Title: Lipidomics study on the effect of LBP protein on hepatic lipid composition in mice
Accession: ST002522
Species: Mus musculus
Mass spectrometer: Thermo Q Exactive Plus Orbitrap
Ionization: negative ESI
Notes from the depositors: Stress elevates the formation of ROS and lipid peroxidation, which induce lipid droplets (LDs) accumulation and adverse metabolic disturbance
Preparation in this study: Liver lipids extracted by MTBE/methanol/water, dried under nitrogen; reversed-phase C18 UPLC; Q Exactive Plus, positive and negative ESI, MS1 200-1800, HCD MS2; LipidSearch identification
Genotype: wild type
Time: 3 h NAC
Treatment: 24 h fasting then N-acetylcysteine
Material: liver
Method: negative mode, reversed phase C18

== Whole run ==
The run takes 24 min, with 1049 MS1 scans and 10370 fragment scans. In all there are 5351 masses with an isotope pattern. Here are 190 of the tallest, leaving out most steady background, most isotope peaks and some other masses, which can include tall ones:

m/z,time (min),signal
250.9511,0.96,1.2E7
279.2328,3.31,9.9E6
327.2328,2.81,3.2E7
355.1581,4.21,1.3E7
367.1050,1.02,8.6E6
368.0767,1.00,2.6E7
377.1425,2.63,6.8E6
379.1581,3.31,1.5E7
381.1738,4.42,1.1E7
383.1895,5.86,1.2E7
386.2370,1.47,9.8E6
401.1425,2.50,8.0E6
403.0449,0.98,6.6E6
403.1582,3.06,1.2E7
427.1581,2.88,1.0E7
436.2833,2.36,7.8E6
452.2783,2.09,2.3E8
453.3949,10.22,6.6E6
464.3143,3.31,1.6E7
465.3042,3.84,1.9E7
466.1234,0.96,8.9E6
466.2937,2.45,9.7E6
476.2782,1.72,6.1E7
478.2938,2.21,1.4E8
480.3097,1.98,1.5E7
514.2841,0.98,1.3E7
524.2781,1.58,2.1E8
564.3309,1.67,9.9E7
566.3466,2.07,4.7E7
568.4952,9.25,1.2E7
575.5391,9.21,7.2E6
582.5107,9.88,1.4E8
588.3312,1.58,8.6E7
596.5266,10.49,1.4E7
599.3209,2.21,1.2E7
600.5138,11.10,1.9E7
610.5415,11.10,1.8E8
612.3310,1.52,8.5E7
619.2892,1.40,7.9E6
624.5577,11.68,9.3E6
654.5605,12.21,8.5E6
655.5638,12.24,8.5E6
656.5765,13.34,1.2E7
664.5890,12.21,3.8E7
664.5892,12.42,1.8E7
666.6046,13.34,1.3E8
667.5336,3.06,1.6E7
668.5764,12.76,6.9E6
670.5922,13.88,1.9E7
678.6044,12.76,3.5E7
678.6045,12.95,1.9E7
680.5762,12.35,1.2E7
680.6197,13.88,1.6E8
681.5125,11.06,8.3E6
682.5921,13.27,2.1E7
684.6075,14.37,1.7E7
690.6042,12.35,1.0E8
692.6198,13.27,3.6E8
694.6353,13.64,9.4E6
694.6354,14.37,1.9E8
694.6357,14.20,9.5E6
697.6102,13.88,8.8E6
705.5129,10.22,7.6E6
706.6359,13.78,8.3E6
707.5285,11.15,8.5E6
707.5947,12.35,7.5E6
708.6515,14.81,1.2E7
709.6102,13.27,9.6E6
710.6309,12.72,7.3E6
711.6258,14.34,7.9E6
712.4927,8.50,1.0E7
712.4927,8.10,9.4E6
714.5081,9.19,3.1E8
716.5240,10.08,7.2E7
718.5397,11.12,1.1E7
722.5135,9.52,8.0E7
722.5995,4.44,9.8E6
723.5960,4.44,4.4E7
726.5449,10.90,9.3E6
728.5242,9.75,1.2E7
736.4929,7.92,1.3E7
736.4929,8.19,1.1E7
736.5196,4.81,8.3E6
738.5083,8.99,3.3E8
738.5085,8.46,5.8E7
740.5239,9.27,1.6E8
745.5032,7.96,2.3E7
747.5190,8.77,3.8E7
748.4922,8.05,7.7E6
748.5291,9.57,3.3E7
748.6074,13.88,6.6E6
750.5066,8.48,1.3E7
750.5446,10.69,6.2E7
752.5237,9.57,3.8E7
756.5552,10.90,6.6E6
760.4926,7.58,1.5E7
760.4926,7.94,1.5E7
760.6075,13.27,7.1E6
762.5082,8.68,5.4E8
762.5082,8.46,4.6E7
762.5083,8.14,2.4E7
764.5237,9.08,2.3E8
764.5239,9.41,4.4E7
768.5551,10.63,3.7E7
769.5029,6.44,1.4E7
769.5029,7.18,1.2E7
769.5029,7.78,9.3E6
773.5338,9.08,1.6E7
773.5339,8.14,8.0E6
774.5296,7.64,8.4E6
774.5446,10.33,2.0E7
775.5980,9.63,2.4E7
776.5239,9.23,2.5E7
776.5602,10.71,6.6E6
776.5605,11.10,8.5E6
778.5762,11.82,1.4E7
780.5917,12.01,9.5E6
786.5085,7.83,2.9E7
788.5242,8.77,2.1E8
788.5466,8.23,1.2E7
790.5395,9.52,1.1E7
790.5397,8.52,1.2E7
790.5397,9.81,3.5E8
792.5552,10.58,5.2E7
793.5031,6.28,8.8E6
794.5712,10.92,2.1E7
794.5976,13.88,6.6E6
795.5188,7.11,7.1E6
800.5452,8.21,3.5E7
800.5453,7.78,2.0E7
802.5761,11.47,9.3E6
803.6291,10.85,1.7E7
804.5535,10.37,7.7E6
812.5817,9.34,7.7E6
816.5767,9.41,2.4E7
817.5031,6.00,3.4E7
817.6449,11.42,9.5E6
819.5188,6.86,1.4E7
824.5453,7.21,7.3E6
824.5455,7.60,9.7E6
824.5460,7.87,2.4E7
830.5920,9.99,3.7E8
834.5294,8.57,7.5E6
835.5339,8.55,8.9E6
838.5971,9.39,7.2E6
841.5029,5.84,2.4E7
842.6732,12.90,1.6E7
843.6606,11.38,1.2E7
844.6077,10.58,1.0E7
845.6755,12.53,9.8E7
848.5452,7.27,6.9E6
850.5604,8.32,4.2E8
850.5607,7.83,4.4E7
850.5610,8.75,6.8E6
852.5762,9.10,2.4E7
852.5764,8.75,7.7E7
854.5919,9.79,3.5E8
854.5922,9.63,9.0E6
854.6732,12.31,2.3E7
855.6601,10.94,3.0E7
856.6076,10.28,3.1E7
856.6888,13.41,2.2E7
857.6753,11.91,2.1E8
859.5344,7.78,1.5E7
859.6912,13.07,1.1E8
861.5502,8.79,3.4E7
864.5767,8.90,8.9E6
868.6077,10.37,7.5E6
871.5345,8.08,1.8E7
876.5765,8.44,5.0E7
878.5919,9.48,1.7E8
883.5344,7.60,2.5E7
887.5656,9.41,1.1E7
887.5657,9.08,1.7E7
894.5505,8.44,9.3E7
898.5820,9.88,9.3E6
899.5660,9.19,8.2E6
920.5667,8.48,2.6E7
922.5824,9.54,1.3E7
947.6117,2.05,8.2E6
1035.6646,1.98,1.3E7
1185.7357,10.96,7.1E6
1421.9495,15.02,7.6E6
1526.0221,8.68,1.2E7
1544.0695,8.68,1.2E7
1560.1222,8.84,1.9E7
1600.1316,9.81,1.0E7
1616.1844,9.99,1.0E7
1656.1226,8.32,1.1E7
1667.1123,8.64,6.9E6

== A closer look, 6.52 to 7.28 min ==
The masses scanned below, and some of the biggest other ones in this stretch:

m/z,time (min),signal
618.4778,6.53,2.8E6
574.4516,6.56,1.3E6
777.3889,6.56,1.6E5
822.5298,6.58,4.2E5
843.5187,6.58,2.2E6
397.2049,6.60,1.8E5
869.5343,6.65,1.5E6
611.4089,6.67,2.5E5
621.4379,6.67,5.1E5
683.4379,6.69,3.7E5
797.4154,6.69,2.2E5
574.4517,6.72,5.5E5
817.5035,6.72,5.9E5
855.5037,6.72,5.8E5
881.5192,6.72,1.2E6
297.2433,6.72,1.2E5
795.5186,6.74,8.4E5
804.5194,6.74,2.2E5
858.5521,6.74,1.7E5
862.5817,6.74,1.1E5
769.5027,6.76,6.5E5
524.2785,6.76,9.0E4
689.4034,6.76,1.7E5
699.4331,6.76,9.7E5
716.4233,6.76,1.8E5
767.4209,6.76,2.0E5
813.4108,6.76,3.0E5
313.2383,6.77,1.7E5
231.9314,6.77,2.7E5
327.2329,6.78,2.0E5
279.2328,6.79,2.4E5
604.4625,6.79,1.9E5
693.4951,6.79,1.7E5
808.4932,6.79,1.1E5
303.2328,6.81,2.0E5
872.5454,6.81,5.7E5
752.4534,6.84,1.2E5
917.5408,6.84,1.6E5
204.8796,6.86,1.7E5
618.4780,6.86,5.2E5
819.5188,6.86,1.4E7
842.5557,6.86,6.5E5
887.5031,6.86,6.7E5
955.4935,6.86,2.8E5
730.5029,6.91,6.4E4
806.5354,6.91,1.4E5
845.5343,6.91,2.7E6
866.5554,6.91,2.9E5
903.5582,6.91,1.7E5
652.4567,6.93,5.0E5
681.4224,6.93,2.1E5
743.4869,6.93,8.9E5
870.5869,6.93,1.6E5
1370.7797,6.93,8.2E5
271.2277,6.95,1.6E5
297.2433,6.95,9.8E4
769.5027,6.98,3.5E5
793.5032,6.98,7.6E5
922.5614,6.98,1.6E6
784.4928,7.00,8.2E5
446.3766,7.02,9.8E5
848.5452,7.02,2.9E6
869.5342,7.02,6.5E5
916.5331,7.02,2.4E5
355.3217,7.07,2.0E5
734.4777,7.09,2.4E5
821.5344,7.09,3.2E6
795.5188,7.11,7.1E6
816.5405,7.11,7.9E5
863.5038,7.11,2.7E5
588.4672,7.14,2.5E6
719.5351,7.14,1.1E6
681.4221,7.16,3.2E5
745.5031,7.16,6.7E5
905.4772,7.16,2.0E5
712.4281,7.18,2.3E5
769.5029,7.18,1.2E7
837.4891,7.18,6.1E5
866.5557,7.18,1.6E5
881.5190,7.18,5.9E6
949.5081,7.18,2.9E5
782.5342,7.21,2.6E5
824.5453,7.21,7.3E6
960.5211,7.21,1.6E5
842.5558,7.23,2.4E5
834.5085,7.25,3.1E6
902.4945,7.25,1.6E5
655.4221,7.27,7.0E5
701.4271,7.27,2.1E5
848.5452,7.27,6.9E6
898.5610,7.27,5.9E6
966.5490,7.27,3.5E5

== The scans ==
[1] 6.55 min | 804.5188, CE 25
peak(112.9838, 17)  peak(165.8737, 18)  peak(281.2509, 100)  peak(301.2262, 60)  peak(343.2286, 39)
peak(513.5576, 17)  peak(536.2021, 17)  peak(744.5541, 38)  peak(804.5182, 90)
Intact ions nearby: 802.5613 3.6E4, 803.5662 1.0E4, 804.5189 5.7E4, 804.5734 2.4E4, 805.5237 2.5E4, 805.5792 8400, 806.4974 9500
Ion formula C45H75NO9P-; adduct and structure open.

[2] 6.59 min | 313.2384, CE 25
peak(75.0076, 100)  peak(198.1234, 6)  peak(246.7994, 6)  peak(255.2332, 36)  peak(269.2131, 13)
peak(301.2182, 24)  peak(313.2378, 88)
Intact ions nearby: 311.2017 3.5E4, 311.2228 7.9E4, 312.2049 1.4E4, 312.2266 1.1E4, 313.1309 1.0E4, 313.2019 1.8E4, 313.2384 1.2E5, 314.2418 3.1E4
Ion C18H33O4-, likely [M-H]- of C18H34O4; structure open.

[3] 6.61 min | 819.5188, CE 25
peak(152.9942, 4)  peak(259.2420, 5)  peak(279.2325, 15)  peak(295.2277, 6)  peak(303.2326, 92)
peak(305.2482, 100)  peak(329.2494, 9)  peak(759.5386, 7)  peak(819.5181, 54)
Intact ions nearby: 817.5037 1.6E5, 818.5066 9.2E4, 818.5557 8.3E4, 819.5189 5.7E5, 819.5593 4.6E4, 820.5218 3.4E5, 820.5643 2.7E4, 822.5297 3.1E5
PG 20:3_20:4, C46H77O10P, [M-H]-; phosphatidylglycerol (or its isomer BMP) by its class-specific fragments.
Peaks: 259.2420 C19H31-; 279.2325 C18H31O2-; 295.2277 C18H31O3-; 303.2326 C20H31O2-; 305.2482 C20H33O2-; 819.5181 precursor

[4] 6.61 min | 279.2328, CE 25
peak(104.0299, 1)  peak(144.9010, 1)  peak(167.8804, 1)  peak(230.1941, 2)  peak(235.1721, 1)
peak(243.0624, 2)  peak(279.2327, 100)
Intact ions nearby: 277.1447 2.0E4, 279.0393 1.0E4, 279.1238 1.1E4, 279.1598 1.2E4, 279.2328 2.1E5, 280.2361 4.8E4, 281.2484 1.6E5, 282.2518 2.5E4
Tentative composition C18H31O2-. A better scan would help confirm this.

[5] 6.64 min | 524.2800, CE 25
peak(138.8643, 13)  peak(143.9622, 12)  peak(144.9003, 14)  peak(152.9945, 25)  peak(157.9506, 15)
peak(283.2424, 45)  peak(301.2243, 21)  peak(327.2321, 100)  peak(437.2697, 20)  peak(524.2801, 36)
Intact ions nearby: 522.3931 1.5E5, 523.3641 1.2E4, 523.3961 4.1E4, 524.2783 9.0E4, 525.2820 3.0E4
Ion C27H43NO7P-, likely [M-H]- of C27H44NO7P; structure open. Confidence 0.90. Class: Glycerophospholipids.
Peaks: 143.9622 C4HO4P-•; 283.2424 C21H31-; 327.2321 C22H31O2- loss of C5H12NO5P; 437.2697 C24H40NO4P-•; 524.2801 precursor

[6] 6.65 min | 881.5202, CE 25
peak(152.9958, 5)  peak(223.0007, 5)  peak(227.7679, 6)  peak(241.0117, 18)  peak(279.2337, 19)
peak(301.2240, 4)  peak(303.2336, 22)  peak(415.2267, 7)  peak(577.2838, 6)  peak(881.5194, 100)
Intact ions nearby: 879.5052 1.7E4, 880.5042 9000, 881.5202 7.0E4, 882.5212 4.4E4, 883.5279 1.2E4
The fragments point to phosphatidylinositol: PI 18:2_20:4, C47H79O13P, [M-H]-.
Peaks: 152.9958 C3H6O5P-; 223.0007 C6H8O7P-; 241.0117 C6H10O8P-; 279.2337 C18H31O2-; 303.2336 C20H31O2-; 415.2267 C28H31O3-; 881.5194 precursor

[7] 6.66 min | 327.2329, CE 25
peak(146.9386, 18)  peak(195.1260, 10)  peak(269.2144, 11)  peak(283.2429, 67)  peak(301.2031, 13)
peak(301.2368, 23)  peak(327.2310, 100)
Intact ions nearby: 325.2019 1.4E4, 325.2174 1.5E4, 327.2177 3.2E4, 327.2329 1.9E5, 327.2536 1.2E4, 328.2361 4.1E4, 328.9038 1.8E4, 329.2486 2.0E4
Ion C22H31O2-, likely [M-H]- of C22H32O2; structure open.

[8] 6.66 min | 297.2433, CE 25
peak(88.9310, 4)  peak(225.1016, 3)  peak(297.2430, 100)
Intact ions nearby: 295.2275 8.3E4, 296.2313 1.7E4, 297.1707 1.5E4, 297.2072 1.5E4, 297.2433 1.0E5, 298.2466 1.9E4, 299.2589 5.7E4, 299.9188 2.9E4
Tentative composition C18H33O3-. A better scan would help confirm this.

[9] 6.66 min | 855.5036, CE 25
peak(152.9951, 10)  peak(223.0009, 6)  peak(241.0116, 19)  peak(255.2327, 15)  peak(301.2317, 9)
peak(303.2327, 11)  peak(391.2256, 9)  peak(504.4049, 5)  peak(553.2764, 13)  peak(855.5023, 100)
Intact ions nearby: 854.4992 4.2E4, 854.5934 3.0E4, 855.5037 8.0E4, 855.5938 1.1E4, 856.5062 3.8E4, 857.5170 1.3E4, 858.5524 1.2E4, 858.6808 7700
Ion C45H76O13P-, likely [M-H]- of C45H77O13P; structure open. Confidence 0.87.
Peaks: 152.9951 C3H6O5P-; 223.0009 C6H8O7P-; 241.0116 C6H10O8P-; 255.2327 C16H31O2-; 303.2327 C20H31O2-; 391.2256 C19H36O6P-; 553.2764 C25H46O11P-; 855.5023 precursor

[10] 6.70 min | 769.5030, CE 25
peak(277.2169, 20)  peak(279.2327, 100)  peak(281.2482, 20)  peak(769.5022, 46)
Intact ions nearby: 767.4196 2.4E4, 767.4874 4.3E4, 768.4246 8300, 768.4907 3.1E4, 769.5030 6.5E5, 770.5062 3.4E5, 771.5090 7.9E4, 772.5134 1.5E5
phosphatidylglycerol (or its isomer BMP); PG 18:2_18:2; C42H75O10P; [M-H]-.
Peaks: 277.2169 C18H29O2-; 279.2327 C18H31O2-; 281.2482 C18H33O2-; 769.5022 precursor

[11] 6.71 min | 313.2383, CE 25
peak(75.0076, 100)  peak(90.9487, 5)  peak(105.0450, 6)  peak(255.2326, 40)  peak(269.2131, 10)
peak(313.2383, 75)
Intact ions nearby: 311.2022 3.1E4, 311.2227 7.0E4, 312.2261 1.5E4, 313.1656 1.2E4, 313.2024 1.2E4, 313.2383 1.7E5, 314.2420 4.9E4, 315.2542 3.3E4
Ion C18H33O4-, likely [M-H]- of C18H34O4; structure open.

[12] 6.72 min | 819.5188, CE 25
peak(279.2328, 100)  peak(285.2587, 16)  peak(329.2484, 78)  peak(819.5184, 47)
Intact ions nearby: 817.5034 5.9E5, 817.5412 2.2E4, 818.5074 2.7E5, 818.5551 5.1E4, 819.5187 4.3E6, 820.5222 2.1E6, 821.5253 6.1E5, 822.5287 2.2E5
Level 3: PG 18:2_22:5 | C46H77O10P | [M-H]-.
Peaks: 279.2328 C18H31O2-; 285.2587 C21H33-; 329.2484 C22H33O2-; 819.5184 precursor

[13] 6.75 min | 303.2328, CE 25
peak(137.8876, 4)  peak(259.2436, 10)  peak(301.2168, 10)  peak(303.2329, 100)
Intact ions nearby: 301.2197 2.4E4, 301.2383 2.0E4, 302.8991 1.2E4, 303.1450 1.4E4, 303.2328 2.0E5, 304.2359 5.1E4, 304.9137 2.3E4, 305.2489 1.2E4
Ion formula C20H31O2-; adduct and structure open. Possibly formed in the source.

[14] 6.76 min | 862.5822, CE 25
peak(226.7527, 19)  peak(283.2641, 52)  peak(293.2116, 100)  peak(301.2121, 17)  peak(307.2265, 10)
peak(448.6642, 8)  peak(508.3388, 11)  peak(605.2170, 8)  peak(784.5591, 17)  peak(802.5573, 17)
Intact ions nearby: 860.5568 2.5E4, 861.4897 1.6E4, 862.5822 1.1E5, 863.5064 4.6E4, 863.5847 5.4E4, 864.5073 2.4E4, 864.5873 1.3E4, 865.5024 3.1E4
Tentatively the lipid PC 36:2;O2 (C44H84NO10P, [M+HCOO]-). Confidence 0.50.
Peaks: 283.2641 C18H35O2-; 293.2116 C18H29O3-; 508.3388 C29H48O7-•; 802.5573 C43H81NO10P- loss of C2H4O2

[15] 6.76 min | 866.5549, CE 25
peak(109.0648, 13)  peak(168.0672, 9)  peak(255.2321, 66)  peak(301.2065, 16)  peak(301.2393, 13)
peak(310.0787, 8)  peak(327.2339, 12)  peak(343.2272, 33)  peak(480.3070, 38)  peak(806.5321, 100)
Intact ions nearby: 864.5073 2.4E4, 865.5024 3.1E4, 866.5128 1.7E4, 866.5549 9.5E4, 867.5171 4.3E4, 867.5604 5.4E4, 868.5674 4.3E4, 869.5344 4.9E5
[M+HCOO]- of PC 38:6;O, C46H80NO9P. Confidence 0.92.
Peaks: 109.0648 C7H9O-; 168.0672 C8H10NO3-; 255.2321 C16H31O2-; 343.2272 C22H31O3-; 806.5321 C45H77NO9P- loss of C2H4O2

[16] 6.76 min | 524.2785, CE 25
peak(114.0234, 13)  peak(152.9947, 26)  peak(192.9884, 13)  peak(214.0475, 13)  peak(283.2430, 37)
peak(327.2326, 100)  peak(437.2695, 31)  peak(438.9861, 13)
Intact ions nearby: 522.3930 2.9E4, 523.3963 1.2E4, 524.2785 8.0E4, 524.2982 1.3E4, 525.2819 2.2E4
Fragments are those of a lysophosphatidylethanolamine. Mass fits LPE 22:6, C27H44NO7P, as [M-H]-.
Peaks: 214.0475 C5H13NO6P-; 283.2430 C21H31-; 327.2326 C22H31O2- loss of C5H12NO5P; 437.2695 C24H40NO4P-•

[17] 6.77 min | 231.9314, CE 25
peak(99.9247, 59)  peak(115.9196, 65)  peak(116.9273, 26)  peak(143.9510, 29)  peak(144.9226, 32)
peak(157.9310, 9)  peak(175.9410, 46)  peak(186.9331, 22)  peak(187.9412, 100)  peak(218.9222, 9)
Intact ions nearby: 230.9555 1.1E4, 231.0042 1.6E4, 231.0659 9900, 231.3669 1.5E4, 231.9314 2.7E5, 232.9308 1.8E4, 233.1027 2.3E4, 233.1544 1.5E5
Likely inorganic or metal-containing ion. Confidence 0.80.

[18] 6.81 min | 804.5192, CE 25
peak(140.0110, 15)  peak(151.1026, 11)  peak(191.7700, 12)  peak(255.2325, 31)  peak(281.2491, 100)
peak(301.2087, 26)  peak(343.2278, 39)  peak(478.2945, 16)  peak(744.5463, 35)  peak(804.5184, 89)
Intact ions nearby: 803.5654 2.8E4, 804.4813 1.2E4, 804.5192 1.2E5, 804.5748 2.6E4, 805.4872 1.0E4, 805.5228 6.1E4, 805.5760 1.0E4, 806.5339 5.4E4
[M-H]- of PE 40:7;O, C45H76NO9P. Confidence 0.93.
Peaks: 140.0110 C2H7NO4P-; 255.2325 C16H31O2-; 281.2491 C18H33O2-; 343.2278 C22H31O3-; 804.5184 precursor

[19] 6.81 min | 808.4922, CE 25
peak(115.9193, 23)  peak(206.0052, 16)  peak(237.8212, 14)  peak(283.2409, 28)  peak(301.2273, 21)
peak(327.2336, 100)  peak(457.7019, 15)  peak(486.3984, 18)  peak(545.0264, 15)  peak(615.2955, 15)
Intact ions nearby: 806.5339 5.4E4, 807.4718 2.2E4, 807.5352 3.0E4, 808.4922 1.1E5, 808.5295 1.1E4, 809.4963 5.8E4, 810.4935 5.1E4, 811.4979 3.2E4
Ion C47H71NO8P-, likely [M-H]- of C47H72NO8P; structure open. A better scan would help confirm this. Confidence 0.93.
Peaks: 327.2336 C22H31O2-; 615.2955 C33H46NO8P-•

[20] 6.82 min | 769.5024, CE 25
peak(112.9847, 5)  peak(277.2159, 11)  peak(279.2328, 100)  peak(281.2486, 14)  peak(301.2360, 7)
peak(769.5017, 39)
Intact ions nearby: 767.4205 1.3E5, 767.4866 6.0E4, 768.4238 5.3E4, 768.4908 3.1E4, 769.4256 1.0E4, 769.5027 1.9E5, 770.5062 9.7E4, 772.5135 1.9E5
[M-H]- of PG 18:2_18:2, C42H75O10P (rule-based lipid annotation).
Peaks: 279.2328 C18H31O2-; 281.2486 C18H33O2-; 769.5017 precursor

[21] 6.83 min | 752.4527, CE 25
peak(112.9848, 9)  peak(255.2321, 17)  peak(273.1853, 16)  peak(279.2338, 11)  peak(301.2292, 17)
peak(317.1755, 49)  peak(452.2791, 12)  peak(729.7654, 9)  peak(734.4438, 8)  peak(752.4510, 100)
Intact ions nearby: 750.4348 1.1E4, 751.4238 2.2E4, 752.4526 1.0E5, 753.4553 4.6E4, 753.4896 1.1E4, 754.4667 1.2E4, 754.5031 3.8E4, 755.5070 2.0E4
Likely the lipid PS 34:5 (C40H68NO10P, [M-H]-). A better scan would help confirm this. Confidence 0.90.
Peaks: 255.2321 C16H31O2-; 273.1853 C18H25O2-; 317.1755 C19H25O4-; 752.4510 precursor

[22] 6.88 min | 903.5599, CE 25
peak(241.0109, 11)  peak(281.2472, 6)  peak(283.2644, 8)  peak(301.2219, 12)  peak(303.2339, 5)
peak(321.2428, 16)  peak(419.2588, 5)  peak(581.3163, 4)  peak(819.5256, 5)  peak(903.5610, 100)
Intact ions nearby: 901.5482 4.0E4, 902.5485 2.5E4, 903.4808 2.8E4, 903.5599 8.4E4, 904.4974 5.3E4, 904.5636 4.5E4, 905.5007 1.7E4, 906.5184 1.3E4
Likely the lipid PI 38:3;O (C47H85O14P, [M-H]-).

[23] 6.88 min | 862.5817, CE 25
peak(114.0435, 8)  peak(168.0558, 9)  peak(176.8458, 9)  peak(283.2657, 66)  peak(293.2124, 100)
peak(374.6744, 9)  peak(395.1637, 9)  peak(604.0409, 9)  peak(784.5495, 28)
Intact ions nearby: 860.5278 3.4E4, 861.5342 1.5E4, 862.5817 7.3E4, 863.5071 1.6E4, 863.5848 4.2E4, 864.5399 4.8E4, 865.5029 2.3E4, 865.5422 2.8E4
Tentatively the lipid PC 36:2;O2 (C44H84NO10P, [M+HCOO]-). Confidence 0.50.
Peaks: 293.2124 C18H29O3-; 395.1637 C20H28O6P-; 784.5495 C43H79NO9P- loss of C2H6O3

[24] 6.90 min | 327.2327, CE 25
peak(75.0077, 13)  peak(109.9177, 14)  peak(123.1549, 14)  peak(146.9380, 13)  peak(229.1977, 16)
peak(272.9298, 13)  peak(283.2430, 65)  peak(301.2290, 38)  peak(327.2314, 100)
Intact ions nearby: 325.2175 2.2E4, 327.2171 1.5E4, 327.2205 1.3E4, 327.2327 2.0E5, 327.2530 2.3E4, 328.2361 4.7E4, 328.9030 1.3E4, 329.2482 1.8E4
Tentative composition C22H31O2-. Possibly formed in the source.

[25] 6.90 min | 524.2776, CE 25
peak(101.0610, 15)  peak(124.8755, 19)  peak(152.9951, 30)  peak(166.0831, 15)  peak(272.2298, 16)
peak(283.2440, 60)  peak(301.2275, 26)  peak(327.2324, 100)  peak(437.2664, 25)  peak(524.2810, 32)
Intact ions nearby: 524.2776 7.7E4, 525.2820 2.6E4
Ion C27H43NO7P-, likely [M-H]- of C27H44NO7P; structure open. Confidence 0.96.
Peaks: 101.0610 C5H9O2-; 152.9951 C3H6O5P-; 327.2324 C22H31O2- loss of C5H12NO5P; 524.2810 precursor

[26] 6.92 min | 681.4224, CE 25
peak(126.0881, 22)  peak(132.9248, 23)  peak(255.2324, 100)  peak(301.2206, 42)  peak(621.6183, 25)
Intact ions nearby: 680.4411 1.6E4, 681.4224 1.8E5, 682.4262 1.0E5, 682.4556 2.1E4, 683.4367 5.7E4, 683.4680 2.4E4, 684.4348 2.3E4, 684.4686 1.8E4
Tentative composition C37H61O11-. Some main peaks are unassigned, so the spectrum may be mixed.

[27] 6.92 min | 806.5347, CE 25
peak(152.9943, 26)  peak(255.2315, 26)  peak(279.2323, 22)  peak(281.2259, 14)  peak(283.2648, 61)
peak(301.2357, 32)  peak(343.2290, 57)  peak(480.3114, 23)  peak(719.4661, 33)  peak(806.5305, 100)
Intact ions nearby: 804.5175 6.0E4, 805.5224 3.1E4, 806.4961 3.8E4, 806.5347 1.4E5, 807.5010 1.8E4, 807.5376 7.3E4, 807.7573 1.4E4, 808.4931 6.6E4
Ion C45H77NO9P-, likely [M-H]- of C45H78NO9P; structure open.

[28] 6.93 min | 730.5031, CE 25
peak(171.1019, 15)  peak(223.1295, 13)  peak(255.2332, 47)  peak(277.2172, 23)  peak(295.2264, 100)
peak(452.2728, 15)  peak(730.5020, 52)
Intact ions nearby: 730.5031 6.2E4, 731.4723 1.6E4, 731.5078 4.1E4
Ion formula C39H73NO9P-; adduct and structure open.

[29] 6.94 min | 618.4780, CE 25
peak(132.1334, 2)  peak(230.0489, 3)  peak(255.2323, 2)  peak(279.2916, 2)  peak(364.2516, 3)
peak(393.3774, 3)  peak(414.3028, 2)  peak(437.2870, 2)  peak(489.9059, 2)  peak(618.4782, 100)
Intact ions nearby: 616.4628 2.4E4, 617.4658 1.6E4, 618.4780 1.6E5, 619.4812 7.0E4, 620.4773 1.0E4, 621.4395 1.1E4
Tentative composition C34H68NO6S-. A better scan would help confirm this.

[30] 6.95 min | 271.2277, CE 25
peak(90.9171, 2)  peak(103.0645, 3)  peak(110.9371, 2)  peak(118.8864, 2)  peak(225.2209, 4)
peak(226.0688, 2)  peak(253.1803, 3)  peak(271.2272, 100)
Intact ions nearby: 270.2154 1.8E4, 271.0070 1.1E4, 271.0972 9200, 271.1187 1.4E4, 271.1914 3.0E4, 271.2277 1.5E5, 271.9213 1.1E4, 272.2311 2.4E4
Ion formula C16H31O3-; adduct and structure open. A better scan would help confirm this.

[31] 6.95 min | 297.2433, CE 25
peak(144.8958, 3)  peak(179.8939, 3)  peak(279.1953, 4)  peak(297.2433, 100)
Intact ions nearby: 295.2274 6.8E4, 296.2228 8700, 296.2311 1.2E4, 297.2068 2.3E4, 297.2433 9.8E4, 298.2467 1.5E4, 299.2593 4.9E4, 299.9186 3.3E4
Likely inorganic or metal-containing ion. A better scan would help confirm this. Confidence 0.78.

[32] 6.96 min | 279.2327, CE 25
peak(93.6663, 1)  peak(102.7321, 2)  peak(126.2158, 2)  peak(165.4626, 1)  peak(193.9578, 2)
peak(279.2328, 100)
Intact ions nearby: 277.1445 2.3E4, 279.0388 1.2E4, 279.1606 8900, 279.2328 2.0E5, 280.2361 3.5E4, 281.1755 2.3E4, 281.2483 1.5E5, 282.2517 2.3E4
Ion formula C18H31O2-; adduct and structure open. Possibly formed in the source.

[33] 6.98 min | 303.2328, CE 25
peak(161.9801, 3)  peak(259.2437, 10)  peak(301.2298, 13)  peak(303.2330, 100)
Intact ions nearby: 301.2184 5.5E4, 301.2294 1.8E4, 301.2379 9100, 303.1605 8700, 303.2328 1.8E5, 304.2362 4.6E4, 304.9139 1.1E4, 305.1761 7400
Ion formula C20H31O2-; adduct and structure open. A better scan would help confirm this.

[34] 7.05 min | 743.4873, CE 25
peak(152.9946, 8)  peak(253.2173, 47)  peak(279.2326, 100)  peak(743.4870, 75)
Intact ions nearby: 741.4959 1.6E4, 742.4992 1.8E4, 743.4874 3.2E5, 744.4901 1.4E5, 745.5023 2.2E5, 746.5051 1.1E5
[M-H]- of PG 16:1_18:2, C40H73O10P (rule-based lipid annotation). Double-bond positions are not determined.
Peaks: 253.2173 C16H29O2-; 279.2326 C18H31O2-; 743.4870 precursor

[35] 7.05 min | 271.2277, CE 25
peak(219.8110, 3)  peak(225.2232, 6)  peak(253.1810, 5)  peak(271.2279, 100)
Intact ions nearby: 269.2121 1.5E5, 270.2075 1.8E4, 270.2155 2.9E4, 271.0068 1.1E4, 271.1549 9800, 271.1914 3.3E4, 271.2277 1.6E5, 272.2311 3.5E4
Tentative composition C16H31O3-.

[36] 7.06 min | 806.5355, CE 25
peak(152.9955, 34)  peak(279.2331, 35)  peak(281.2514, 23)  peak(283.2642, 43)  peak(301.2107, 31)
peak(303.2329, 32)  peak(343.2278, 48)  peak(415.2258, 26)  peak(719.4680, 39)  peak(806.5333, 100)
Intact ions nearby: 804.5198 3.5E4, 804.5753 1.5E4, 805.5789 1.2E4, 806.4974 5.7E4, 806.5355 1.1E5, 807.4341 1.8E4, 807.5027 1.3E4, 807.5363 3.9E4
Ion C45H77NO9P-, likely [M-H]- of C45H78NO9P; structure open. Confidence 0.81.
Peaks: 152.9955 C3H6O5P-; 279.2331 C18H31O2-; 283.2642 C18H35O2-; 303.2329 C20H31O2-; 343.2278 C22H31O3-; 415.2258 C21H36O6P-; 719.4680 C44H66NO5P-•; 806.5333 precursor

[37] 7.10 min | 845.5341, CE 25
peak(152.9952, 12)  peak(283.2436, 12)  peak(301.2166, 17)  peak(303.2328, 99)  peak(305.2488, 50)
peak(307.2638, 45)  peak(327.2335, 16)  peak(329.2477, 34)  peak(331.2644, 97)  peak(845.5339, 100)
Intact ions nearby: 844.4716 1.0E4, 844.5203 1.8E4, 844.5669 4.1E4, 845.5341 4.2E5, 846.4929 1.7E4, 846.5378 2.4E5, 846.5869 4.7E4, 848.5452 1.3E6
Fragments are those of a phosphatidylglycerol (or its isomer BMP). Mass fits PG 42:8, C48H79O10P, as [M-H]-.
Peaks: 152.9952 C3H6O5P-; 283.2436 C21H31-; 301.2166 C20H29O2-; 303.2328 C20H31O2-; 305.2488 C20H33O2-; 307.2638 C20H35O2-; 327.2335 C22H31O2-; 329.2477 C22H33O2-; 331.2644 C22H35O2-; 845.5339 precursor

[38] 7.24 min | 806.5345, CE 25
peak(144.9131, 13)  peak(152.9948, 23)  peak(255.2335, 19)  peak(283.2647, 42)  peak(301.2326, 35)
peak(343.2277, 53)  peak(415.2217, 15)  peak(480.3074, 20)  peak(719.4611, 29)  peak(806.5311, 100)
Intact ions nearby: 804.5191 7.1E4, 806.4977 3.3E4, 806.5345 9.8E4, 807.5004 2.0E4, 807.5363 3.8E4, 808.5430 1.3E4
[M-H]- of PE 40:6;O, C45H78NO9P.

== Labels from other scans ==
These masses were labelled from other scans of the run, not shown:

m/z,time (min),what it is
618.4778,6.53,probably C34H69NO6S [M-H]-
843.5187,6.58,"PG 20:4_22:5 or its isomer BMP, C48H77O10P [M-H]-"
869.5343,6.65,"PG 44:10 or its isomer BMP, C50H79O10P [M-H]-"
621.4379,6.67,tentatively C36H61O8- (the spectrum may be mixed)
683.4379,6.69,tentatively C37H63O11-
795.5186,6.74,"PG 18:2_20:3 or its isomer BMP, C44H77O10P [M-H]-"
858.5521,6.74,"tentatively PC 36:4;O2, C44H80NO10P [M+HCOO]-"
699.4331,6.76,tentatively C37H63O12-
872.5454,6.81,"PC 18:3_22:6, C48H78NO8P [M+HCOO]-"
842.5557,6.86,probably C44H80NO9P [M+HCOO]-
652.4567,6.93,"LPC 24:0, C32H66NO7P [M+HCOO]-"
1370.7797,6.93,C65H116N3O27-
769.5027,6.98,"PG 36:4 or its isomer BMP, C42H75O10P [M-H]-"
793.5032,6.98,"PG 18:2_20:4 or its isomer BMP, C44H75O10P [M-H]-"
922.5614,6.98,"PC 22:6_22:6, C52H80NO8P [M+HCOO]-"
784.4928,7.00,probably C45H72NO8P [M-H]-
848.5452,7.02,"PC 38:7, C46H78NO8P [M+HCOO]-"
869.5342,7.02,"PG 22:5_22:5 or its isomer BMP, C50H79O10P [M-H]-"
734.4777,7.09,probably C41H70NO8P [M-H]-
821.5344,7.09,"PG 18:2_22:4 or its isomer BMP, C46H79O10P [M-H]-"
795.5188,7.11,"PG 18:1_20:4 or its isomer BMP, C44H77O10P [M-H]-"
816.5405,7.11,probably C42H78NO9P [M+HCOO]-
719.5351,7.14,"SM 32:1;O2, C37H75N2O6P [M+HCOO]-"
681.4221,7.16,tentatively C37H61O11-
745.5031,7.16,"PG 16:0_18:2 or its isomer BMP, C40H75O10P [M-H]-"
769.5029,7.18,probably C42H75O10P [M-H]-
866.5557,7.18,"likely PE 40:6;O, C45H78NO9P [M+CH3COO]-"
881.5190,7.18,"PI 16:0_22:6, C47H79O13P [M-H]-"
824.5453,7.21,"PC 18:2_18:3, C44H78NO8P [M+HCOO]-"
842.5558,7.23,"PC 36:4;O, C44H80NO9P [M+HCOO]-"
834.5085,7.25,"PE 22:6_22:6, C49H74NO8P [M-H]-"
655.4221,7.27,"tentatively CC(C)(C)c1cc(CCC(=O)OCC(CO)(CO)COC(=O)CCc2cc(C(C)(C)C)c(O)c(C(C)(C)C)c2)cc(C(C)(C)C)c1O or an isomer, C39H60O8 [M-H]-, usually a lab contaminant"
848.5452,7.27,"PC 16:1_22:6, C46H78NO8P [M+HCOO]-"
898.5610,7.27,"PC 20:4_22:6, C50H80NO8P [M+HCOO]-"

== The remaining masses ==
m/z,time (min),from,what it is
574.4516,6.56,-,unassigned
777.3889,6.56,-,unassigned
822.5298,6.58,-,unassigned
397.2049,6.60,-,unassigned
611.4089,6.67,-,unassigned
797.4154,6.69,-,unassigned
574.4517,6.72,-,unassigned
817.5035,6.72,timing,probably [M+Na-2H]- of the molecule that gives 795.5186 (PG 18:2_20:3 or its isomer BMP)
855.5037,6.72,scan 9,probably C45H77O13P [M-H]-
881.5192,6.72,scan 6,"PI 18:2_20:4, C47H79O13P [M-H]-"
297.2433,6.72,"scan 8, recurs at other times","tentatively C18H33O3- (perhaps background, or a peak's tail)"
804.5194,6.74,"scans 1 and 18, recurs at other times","PE 40:7;O, C45H76NO9P [M-H]- (perhaps background, or a peak's tail)"
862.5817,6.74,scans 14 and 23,"tentatively PC 36:2;O2, C44H84NO10P [M+HCOO]-"
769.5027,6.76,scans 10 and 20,"PG 18:2_18:2 or its isomer BMP, C42H75O10P [M-H]-"
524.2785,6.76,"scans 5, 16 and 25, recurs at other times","LPE 22:6, C27H44NO7P [M-H]- (perhaps background, or a peak's tail)"
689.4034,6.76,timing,probably [M+Cl]- of the molecule that gives 699.4331 (tentatively C36H62O10)
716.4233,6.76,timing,probably [M+NO3]- of the molecule that gives 699.4331 (tentatively C36H62O10)
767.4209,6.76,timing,probably [M+HCOO+HCOONa]- of the molecule that gives 699.4331 (tentatively C36H62O10)
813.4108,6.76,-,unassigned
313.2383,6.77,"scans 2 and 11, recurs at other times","probably C18H34O4 [M-H]- (perhaps background, or a peak's tail)"
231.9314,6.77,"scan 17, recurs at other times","probably an inorganic or metal-containing ion (perhaps background, or a peak's tail)"
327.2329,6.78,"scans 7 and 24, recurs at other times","probably C22H32O2 [M-H]- (perhaps background, or a peak's tail)"
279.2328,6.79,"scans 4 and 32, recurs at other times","tentatively C18H31O2- (perhaps background, or a peak's tail)"
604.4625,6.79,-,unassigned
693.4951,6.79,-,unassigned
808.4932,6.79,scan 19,probably C47H72NO8P [M-H]-
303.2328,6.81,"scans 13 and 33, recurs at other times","probably C20H31O2- (perhaps background, or a peak's tail)"
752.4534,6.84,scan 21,"likely PS 34:5, C40H68NO10P [M-H]-"
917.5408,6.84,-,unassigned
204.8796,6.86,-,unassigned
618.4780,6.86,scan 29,tentatively C34H68NO6S-
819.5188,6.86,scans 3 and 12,"PG 20:3_20:4 or its isomer BMP, C46H77O10P [M-H]-"
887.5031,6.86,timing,probably [M-H+HCOONa]- of the molecule that gives 819.5188 (PG 20:3_20:4 or its isomer BMP)
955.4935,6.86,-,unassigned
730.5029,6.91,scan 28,probably C39H73NO9P-
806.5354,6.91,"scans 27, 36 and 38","likely PE 40:6;O, C45H78NO9P [M-H]-"
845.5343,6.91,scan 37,"PG 42:8 or its isomer BMP, C48H79O10P [M-H]-"
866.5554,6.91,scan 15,"PC 38:6;O, C46H80NO9P [M+HCOO]-"
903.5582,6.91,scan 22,"likely PI 38:3;O, C47H85O14P [M-H]-"
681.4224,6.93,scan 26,tentatively C37H61O11- (the spectrum may be mixed)
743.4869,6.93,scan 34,"PG 16:1_18:2 or its isomer BMP, C40H73O10P [M-H]-"
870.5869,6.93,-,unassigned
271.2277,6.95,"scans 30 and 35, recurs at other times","probably C16H31O3- (perhaps background, or a peak's tail)"
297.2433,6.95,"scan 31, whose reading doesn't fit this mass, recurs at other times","unassigned (perhaps background, or a peak's tail)"
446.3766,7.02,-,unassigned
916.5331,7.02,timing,probably [M+HCOO+HCOONa]- of the molecule that gives 848.5452 (PC 38:7)
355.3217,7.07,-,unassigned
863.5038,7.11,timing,probably [M-H+HCOONa]- of the molecule that gives 795.5188 (PG 18:1_20:4 or its isomer BMP)
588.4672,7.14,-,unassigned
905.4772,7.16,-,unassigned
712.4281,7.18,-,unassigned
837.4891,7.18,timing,probably [M-H+HCOONa]- of the molecule that gives 769.5029 (C42H75O10P)
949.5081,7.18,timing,probably [M-H+HCOONa]- of the molecule that gives 881.5190 (PI 16:0_22:6)
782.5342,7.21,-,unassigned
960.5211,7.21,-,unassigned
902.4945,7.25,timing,probably [M-H+HCOONa]- of the molecule that gives 834.5085 (PE 22:6_22:6)
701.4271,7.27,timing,"probably [M+HCOO]- of the molecule that gives 655.4221 (C39H60O8), usually a lab contaminant"
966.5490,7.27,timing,probably [M+HCOO+HCOONa]- of the molecule that gives 898.5610 (PC 20:4_22:6)

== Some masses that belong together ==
- At 6.74 min, 2 masses probably come from one molecule, PG 18:2_20:3 or its isomer BMP (C44H77O10P): 795.5186 [M-H]- and 817.5035 [M+Na-2H]-.
- At 6.76 min, 4 masses probably come from one molecule, C36H62O10: 699.4331 [M+HCOO]-, 689.4034 [M+Cl]-, 716.4233 [M+NO3]- and 767.4209 [M+HCOO+HCOONa]-.
- At 6.86 min, 2 masses probably come from one molecule, PG 20:3_20:4 or its isomer BMP (C46H77O10P): 819.5188 [M-H]- and 887.5031 [M-H+HCOONa]-.
- At 7.02 min, 2 masses probably come from one molecule, PC 38:7 (C46H78NO8P): 848.5452 [M+HCOO]- and 916.5331 [M+HCOO+HCOONa]-.
- At 7.11 min, 2 masses probably come from one molecule, PG 18:1_20:4 or its isomer BMP (C44H77O10P): 795.5188 [M-H]- and 863.5038 [M-H+HCOONa]-.
- At 7.18 min, 2 masses probably come from one molecule, PI 16:0_22:6 (C47H79O13P): 881.5190 [M-H]- and 949.5081 [M-H+HCOONa]-.
- At 7.18 min, 2 masses probably come from one molecule, C42H75O10P: 769.5029 [M-H]- and 837.4891 [M-H+HCOONa]-.
- At 7.25 min, 2 masses probably come from one molecule, PE 22:6_22:6 (C49H74NO8P): 834.5085 [M-H]- and 902.4945 [M-H+HCOONa]-.
- At 7.27 min, 2 masses probably come from one molecule, PC 20:4_22:6 (C50H80NO8P): 898.5610 [M+HCOO]- and 966.5490 [M+HCOO+HCOONa]-.
- At 7.27 min, 2 masses probably come from one molecule, tentatively CC(C)(C)c1cc(CCC(=O)OCC(CO)(CO)COC(=O)CCc2cc(C(C)(C)C)c(O)c(C(C)(C)C)c2)cc(C(C)(C)C)c1O or an isomer (C39H60O8), usually a lab contaminant: 655.4221 [M-H]- and 701.4271 [M+HCOO]-.